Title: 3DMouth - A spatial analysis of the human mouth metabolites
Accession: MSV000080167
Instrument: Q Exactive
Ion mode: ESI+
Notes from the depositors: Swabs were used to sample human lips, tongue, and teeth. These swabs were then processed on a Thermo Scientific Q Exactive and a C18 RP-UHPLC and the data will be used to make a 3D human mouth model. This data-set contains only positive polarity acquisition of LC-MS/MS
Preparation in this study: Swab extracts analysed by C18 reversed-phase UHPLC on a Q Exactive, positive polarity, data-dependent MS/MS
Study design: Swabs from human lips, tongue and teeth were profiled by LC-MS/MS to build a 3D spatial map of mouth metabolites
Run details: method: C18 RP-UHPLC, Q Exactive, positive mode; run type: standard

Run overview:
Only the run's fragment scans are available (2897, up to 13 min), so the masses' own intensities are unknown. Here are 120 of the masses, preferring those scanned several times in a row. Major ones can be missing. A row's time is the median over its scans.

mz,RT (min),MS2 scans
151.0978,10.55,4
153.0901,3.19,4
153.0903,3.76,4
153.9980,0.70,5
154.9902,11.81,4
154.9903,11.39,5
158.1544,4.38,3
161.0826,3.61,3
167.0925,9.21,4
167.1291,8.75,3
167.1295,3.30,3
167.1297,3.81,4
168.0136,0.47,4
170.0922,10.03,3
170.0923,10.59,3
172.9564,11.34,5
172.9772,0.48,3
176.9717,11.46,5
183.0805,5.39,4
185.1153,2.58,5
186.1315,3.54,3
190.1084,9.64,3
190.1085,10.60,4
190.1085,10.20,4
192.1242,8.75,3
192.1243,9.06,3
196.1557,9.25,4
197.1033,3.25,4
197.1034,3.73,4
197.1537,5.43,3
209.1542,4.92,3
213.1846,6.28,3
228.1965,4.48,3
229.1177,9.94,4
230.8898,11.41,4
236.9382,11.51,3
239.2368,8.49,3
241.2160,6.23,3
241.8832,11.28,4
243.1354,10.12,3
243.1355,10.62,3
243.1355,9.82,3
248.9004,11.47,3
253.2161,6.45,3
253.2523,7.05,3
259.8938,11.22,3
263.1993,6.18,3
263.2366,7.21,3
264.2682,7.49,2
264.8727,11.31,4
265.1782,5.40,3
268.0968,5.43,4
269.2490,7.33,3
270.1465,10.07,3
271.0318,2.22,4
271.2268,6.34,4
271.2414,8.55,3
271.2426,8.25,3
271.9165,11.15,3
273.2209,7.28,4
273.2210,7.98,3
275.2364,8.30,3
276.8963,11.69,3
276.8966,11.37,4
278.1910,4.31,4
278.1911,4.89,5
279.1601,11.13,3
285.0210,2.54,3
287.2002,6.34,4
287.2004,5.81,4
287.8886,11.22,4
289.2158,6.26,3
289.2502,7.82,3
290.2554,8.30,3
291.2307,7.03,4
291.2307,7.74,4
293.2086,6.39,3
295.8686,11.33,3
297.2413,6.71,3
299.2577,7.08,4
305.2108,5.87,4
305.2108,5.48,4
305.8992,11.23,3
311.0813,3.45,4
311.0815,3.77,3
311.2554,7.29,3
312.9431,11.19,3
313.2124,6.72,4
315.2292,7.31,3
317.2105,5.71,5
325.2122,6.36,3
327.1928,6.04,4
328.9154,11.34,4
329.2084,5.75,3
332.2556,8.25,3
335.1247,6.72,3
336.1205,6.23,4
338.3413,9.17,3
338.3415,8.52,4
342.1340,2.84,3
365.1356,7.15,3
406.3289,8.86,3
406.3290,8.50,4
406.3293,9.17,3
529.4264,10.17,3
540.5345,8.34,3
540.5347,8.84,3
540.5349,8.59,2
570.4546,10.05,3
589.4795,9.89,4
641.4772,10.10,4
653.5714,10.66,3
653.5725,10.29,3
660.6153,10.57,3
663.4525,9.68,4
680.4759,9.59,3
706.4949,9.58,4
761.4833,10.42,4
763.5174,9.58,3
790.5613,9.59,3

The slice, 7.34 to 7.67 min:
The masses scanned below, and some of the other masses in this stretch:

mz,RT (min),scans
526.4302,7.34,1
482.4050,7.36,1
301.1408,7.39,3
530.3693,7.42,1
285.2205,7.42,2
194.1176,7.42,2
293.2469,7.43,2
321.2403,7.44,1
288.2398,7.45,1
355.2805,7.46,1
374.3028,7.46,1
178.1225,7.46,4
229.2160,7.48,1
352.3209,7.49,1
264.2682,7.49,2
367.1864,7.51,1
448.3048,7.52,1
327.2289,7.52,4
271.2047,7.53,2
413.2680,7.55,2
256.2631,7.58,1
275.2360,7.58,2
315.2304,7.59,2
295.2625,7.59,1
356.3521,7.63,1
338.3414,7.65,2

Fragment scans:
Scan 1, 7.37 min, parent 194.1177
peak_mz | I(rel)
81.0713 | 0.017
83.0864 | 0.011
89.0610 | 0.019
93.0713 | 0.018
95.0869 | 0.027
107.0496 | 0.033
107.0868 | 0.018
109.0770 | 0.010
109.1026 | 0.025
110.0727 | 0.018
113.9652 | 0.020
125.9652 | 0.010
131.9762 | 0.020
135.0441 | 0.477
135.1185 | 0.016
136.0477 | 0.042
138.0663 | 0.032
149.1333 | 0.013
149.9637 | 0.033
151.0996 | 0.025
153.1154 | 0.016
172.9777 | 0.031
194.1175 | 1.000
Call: Ion formula C11H16NO2+; adduct and structure open.
Fragment ions: m/z 107.0496 C7H7O+ (loss of C4H9NO); m/z 135.0441 C8H7O2+ (loss of C3H9N); m/z 194.1175 C11H16NO2+ precursor

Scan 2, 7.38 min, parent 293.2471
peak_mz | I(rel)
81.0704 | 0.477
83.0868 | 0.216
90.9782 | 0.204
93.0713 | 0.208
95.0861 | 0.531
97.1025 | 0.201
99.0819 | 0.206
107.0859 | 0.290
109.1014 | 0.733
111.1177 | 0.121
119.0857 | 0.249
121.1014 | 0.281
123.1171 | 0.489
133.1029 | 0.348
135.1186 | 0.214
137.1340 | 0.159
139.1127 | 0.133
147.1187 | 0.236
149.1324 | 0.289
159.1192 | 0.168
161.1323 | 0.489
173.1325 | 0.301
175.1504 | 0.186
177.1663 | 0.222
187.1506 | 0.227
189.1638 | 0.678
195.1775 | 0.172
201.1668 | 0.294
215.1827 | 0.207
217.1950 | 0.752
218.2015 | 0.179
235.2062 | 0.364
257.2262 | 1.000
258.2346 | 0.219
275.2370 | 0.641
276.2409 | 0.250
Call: Tentative formulas, best first: C19H33O2+ 0.96. Assuming C19H33O2+: peaks explained: 275.2370 C19H31O+, 257.2262 C19H29+, 235.2062 C16H27O+, 217.1950 C16H25+, 189.1638 C14H21+, 161.1323 C12H17+, 149.1324 C11H17+, 139.1127 C9H15O+, 137.1340 C10H17+, 123.1171 C9H15+, 121.1014 C9H13+, 119.0857 C9H11+, 111.1177 C8H15+, 109.1014 C8H13+, 107.0859 C8H11+, 97.1025 C7H13+, 95.0861 C7H11+, 83.0868 C6H11+, 81.0704 C6H9+. Neutral losses: H2O to 275.2370, 2 H2O to 257.2262.

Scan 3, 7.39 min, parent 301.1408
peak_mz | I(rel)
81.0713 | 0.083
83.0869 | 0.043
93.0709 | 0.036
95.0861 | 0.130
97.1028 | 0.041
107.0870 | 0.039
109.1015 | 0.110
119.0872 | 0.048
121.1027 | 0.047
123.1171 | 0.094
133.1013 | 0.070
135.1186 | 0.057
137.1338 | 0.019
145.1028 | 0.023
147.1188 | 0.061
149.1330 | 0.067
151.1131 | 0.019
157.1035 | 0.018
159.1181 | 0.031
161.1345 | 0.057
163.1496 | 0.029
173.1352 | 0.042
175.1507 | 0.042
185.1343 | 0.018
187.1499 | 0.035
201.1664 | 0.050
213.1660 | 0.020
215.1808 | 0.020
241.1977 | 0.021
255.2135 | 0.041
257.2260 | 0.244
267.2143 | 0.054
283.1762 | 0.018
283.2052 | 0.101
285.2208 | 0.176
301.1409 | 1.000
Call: Ion formula probably C16H22NaO4+. This ion alone may not settle the call.

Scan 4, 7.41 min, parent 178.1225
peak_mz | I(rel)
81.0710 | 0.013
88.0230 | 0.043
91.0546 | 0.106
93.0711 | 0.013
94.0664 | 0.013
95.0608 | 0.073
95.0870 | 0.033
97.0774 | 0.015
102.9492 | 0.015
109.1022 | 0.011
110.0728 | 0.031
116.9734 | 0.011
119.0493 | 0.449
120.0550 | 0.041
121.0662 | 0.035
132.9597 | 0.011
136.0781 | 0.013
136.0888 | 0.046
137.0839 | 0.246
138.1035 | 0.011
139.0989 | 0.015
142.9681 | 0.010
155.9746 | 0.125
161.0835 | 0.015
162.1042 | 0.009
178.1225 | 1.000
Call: Ion formula C11H16NO+; adduct and structure open.
Chance of each structure for C11H16NO [M]+: 7% trimethyl-(4-methylbenzoyl)azanium, Cc1ccc(C(=O)[N+](C)(C)C)cc1; 6% (2-formylphenyl)methyl-trimethylazanium, C[N+](C)(C)Cc1ccccc1C=O; 5% [(E)-2-(4-hydroxyphenyl)ethenyl]-trimethylazanium, C[N+](C)(C)C=Cc1ccc(O)cc1; 82% something else
Fragment ions: m/z 91.0546 C7H7+ (loss of C4H9NO); m/z 119.0493 C8H7O+ (loss of C3H9N); m/z 121.0662 C8H9O+ (loss of C3H7N); m/z 136.0888 C9H12O+•; m/z 137.0839 C8H11NO+•; m/z 178.1225 C11H16NO+ precursor

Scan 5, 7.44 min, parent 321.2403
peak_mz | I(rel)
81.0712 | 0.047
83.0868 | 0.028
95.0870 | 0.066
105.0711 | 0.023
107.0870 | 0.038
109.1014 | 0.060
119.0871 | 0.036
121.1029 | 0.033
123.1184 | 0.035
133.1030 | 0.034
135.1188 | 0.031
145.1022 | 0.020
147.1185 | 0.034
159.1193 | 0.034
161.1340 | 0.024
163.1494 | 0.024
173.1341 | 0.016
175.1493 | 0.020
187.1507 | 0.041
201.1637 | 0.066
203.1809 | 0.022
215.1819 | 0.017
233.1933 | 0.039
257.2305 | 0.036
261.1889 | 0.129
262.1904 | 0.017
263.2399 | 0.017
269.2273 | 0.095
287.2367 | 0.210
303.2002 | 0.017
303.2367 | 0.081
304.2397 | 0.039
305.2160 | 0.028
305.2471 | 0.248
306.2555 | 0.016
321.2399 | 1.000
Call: Ion formula C18H34NaO3+; adduct and structure open. This ion alone may not settle the call.

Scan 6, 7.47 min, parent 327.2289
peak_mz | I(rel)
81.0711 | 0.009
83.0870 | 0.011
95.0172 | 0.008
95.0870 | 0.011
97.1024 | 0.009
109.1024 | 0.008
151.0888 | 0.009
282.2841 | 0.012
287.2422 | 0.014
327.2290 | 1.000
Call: Ion formula probably C20H32NaO2+. A better scan would help confirm this.

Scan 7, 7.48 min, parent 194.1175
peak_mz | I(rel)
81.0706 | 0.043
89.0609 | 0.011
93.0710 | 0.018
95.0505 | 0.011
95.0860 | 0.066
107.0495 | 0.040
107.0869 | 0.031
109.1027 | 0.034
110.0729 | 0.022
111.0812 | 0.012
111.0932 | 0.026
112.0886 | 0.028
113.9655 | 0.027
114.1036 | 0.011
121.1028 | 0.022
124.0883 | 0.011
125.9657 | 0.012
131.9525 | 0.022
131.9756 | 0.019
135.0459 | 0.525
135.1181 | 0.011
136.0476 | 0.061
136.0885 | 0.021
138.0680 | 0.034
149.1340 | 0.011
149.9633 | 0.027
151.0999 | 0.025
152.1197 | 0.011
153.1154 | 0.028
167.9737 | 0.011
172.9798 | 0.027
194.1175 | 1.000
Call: Ion formula C11H16NO2+; adduct and structure open. A better scan would help confirm this.

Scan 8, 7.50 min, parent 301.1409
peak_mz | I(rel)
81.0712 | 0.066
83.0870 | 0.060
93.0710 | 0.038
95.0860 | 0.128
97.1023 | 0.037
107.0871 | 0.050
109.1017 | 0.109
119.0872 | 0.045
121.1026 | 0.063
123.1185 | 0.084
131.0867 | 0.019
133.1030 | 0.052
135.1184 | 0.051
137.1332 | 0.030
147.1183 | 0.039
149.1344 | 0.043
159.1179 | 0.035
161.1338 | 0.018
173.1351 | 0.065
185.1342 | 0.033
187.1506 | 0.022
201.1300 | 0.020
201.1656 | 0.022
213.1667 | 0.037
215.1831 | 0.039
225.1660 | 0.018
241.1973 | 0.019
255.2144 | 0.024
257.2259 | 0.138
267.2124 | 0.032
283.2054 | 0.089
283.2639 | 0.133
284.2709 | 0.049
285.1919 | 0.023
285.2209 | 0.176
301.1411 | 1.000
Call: Ion formula C16H22NaO4+; adduct and structure open. This ion alone may not settle the call.

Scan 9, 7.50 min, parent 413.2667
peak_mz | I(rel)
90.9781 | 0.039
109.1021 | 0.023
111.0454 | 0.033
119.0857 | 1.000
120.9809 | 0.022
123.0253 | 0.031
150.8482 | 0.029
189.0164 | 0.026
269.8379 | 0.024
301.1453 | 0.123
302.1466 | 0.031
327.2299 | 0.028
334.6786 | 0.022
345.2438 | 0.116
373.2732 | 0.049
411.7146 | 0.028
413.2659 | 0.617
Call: Ion C24H38NaO4+, likely [M+Na]+ of C24H38O4; structure open.
Fragment ions: m/z 119.0857 C9H11+; m/z 345.2438 C22H33O3+ (loss of C2H5NaO); m/z 413.2659 C24H38NaO4+ precursor

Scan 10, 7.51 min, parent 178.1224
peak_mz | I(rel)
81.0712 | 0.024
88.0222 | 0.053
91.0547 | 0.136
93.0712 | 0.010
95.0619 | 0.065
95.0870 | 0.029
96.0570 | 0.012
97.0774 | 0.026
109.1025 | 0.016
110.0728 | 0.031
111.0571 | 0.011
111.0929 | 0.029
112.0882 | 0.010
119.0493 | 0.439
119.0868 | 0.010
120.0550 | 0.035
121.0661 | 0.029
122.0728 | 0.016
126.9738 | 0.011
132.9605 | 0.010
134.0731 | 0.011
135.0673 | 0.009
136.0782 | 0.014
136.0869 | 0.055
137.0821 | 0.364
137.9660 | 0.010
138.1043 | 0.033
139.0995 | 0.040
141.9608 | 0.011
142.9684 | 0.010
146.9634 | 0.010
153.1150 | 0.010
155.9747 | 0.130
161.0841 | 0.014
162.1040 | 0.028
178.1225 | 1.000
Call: Ion formula C11H16NO+; adduct and structure open.

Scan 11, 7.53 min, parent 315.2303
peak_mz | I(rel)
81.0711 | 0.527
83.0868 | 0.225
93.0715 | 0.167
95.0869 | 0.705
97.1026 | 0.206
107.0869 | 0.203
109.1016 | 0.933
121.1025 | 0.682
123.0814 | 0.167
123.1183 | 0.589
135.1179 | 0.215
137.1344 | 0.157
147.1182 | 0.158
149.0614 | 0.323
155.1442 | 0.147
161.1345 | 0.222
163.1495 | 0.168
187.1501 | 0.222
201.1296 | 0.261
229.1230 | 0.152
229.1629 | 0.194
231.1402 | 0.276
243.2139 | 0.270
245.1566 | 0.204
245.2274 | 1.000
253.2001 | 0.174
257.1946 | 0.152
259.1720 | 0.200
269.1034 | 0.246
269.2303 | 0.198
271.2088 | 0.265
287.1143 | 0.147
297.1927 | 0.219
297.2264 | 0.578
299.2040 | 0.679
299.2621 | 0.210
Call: Fragments with one fitting formula: 155.1442 C10H19O+, 135.1179 C10H15+, 123.0814 C8H11O+, 109.1016 C8H13+.

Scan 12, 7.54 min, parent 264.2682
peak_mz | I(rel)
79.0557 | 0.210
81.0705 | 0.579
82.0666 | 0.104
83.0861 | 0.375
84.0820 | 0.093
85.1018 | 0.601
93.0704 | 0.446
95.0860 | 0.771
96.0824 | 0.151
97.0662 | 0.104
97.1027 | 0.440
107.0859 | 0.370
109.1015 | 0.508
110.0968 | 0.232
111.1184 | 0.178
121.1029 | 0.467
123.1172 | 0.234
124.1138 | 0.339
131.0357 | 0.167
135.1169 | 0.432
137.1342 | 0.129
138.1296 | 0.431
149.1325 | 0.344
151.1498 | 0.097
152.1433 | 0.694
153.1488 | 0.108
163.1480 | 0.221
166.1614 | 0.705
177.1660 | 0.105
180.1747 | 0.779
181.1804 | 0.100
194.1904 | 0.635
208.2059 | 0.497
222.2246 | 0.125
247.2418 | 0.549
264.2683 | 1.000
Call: Ion C18H34N+, likely [M+H]+ of C18H33N; structure open.
Fragment ions: m/z 81.0705 C6H9+; m/z 83.0861 C6H11+; m/z 84.0820 C5H10N+; m/z 85.1018 C6H13+; m/z 93.0704 C7H9+; m/z 95.0860 C7H11+; m/z 107.0859 C8H11+; m/z 109.1015 C8H13+; m/z 110.0968 C7H12N+; m/z 123.1172 C9H15+; m/z 135.1169 C10H15+; m/z 149.1325 C11H17+; m/z 152.1433 C10H18N+; m/z 163.1480 C12H19+; m/z 180.1747 C12H22N+ (loss of C6H12); m/z 194.1904 C13H24N+ (loss of C5H10); m/z 208.2059 C14H26N+ (loss of C4H8); m/z 264.2683 C18H34N+ precursor

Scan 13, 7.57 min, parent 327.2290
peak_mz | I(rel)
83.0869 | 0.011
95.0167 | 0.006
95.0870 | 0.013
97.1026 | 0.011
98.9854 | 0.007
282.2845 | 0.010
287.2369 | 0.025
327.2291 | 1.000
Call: Ion formula C20H32NaO2+; adduct and structure open. This ion alone may not settle the call.

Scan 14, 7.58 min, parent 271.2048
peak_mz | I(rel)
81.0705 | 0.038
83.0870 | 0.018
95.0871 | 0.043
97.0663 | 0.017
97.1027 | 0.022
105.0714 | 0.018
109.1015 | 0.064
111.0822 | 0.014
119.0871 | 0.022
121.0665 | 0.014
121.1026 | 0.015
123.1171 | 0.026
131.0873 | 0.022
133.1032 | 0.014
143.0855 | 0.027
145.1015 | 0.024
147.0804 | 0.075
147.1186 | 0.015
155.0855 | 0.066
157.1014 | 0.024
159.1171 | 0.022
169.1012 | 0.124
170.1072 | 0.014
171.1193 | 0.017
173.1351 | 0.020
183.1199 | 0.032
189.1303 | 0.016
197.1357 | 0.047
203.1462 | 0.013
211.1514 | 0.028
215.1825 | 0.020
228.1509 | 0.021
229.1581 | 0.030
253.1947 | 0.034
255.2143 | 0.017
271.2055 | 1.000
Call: Ion formula probably C19H27O+. The call may need more than this one scan.

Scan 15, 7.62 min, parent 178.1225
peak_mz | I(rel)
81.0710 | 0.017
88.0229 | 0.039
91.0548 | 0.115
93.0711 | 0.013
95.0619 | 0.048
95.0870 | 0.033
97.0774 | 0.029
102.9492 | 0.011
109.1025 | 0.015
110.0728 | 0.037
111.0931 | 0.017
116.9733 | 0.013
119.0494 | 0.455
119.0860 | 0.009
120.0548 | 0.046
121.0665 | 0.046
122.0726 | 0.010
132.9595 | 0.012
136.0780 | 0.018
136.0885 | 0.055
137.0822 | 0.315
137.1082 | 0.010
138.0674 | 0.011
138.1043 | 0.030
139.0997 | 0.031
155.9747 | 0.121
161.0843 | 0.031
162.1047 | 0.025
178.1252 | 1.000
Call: Neutral losses: C3H9N to 119.0494. Fragments with one fitting formula: 91.0548 C7H7+.

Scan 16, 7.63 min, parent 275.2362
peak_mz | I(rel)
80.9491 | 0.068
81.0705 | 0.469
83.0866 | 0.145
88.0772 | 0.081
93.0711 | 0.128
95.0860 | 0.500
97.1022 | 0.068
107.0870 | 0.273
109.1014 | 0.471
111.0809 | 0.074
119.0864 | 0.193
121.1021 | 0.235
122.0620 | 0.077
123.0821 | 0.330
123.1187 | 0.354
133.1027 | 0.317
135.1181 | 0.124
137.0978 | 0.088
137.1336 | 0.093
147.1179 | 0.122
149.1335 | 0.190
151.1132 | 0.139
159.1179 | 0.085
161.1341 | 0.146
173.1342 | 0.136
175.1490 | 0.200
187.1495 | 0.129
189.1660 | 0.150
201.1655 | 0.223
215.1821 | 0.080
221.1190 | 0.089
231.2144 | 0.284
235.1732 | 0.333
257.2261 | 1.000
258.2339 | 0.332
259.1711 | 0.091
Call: Neutral losses: H2O to 257.2261. Fragments with one fitting formula: 159.1179 C12H15+, 149.1335 C11H17+, 147.1179 C11H15+, 137.1336 C10H17+, 121.1021 C9H13+, 119.0864 C9H11+, 111.0809 C7H11O+, 109.1014 C8H13+, 97.1022 C7H13+, 95.0860 C7H11+, 81.0705 C6H9+.

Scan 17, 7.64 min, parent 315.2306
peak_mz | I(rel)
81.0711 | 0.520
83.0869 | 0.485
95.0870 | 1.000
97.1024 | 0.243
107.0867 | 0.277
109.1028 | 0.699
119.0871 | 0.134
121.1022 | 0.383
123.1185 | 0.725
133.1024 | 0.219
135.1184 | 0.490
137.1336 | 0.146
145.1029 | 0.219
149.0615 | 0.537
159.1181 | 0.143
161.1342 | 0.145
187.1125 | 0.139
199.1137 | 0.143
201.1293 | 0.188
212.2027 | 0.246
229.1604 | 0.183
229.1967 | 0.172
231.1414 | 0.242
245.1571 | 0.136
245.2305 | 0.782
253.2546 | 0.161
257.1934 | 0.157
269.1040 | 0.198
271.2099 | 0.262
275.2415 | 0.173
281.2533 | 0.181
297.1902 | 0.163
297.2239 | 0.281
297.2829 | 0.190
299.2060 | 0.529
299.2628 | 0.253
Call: Fragments with one fitting formula: 137.1336 C10H17+, 121.1022 C9H13+.

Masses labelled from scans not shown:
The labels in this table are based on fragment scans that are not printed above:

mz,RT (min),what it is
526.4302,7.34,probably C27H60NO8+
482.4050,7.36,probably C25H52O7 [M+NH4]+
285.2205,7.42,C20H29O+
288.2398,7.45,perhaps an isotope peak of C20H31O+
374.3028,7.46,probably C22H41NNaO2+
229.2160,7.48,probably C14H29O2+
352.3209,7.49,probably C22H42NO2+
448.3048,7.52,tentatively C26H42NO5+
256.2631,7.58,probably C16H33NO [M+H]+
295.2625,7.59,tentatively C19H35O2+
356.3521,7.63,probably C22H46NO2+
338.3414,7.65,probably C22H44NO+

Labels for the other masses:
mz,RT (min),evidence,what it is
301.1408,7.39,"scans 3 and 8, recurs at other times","tentatively C16H22NaO4+ (perhaps background, or a peak's tail)"
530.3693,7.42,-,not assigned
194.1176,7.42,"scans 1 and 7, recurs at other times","C11H16NO2+ (perhaps background, or a peak's tail)"
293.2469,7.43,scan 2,not assigned
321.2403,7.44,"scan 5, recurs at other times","probably C18H34NaO3+ (perhaps background, or a peak's tail)"
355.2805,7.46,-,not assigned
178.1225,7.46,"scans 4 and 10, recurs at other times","C11H16NO+ (perhaps background, or a peak's tail)"
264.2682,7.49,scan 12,probably C18H33N [M+H]+
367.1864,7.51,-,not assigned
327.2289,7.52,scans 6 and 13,tentatively C20H32NaO2+
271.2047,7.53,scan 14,tentatively C19H27O+
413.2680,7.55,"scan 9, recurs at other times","probably C24H38O4 [M+Na]+ (perhaps background, or a peak's tail)"
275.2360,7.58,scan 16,not assigned
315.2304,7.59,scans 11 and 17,not assigned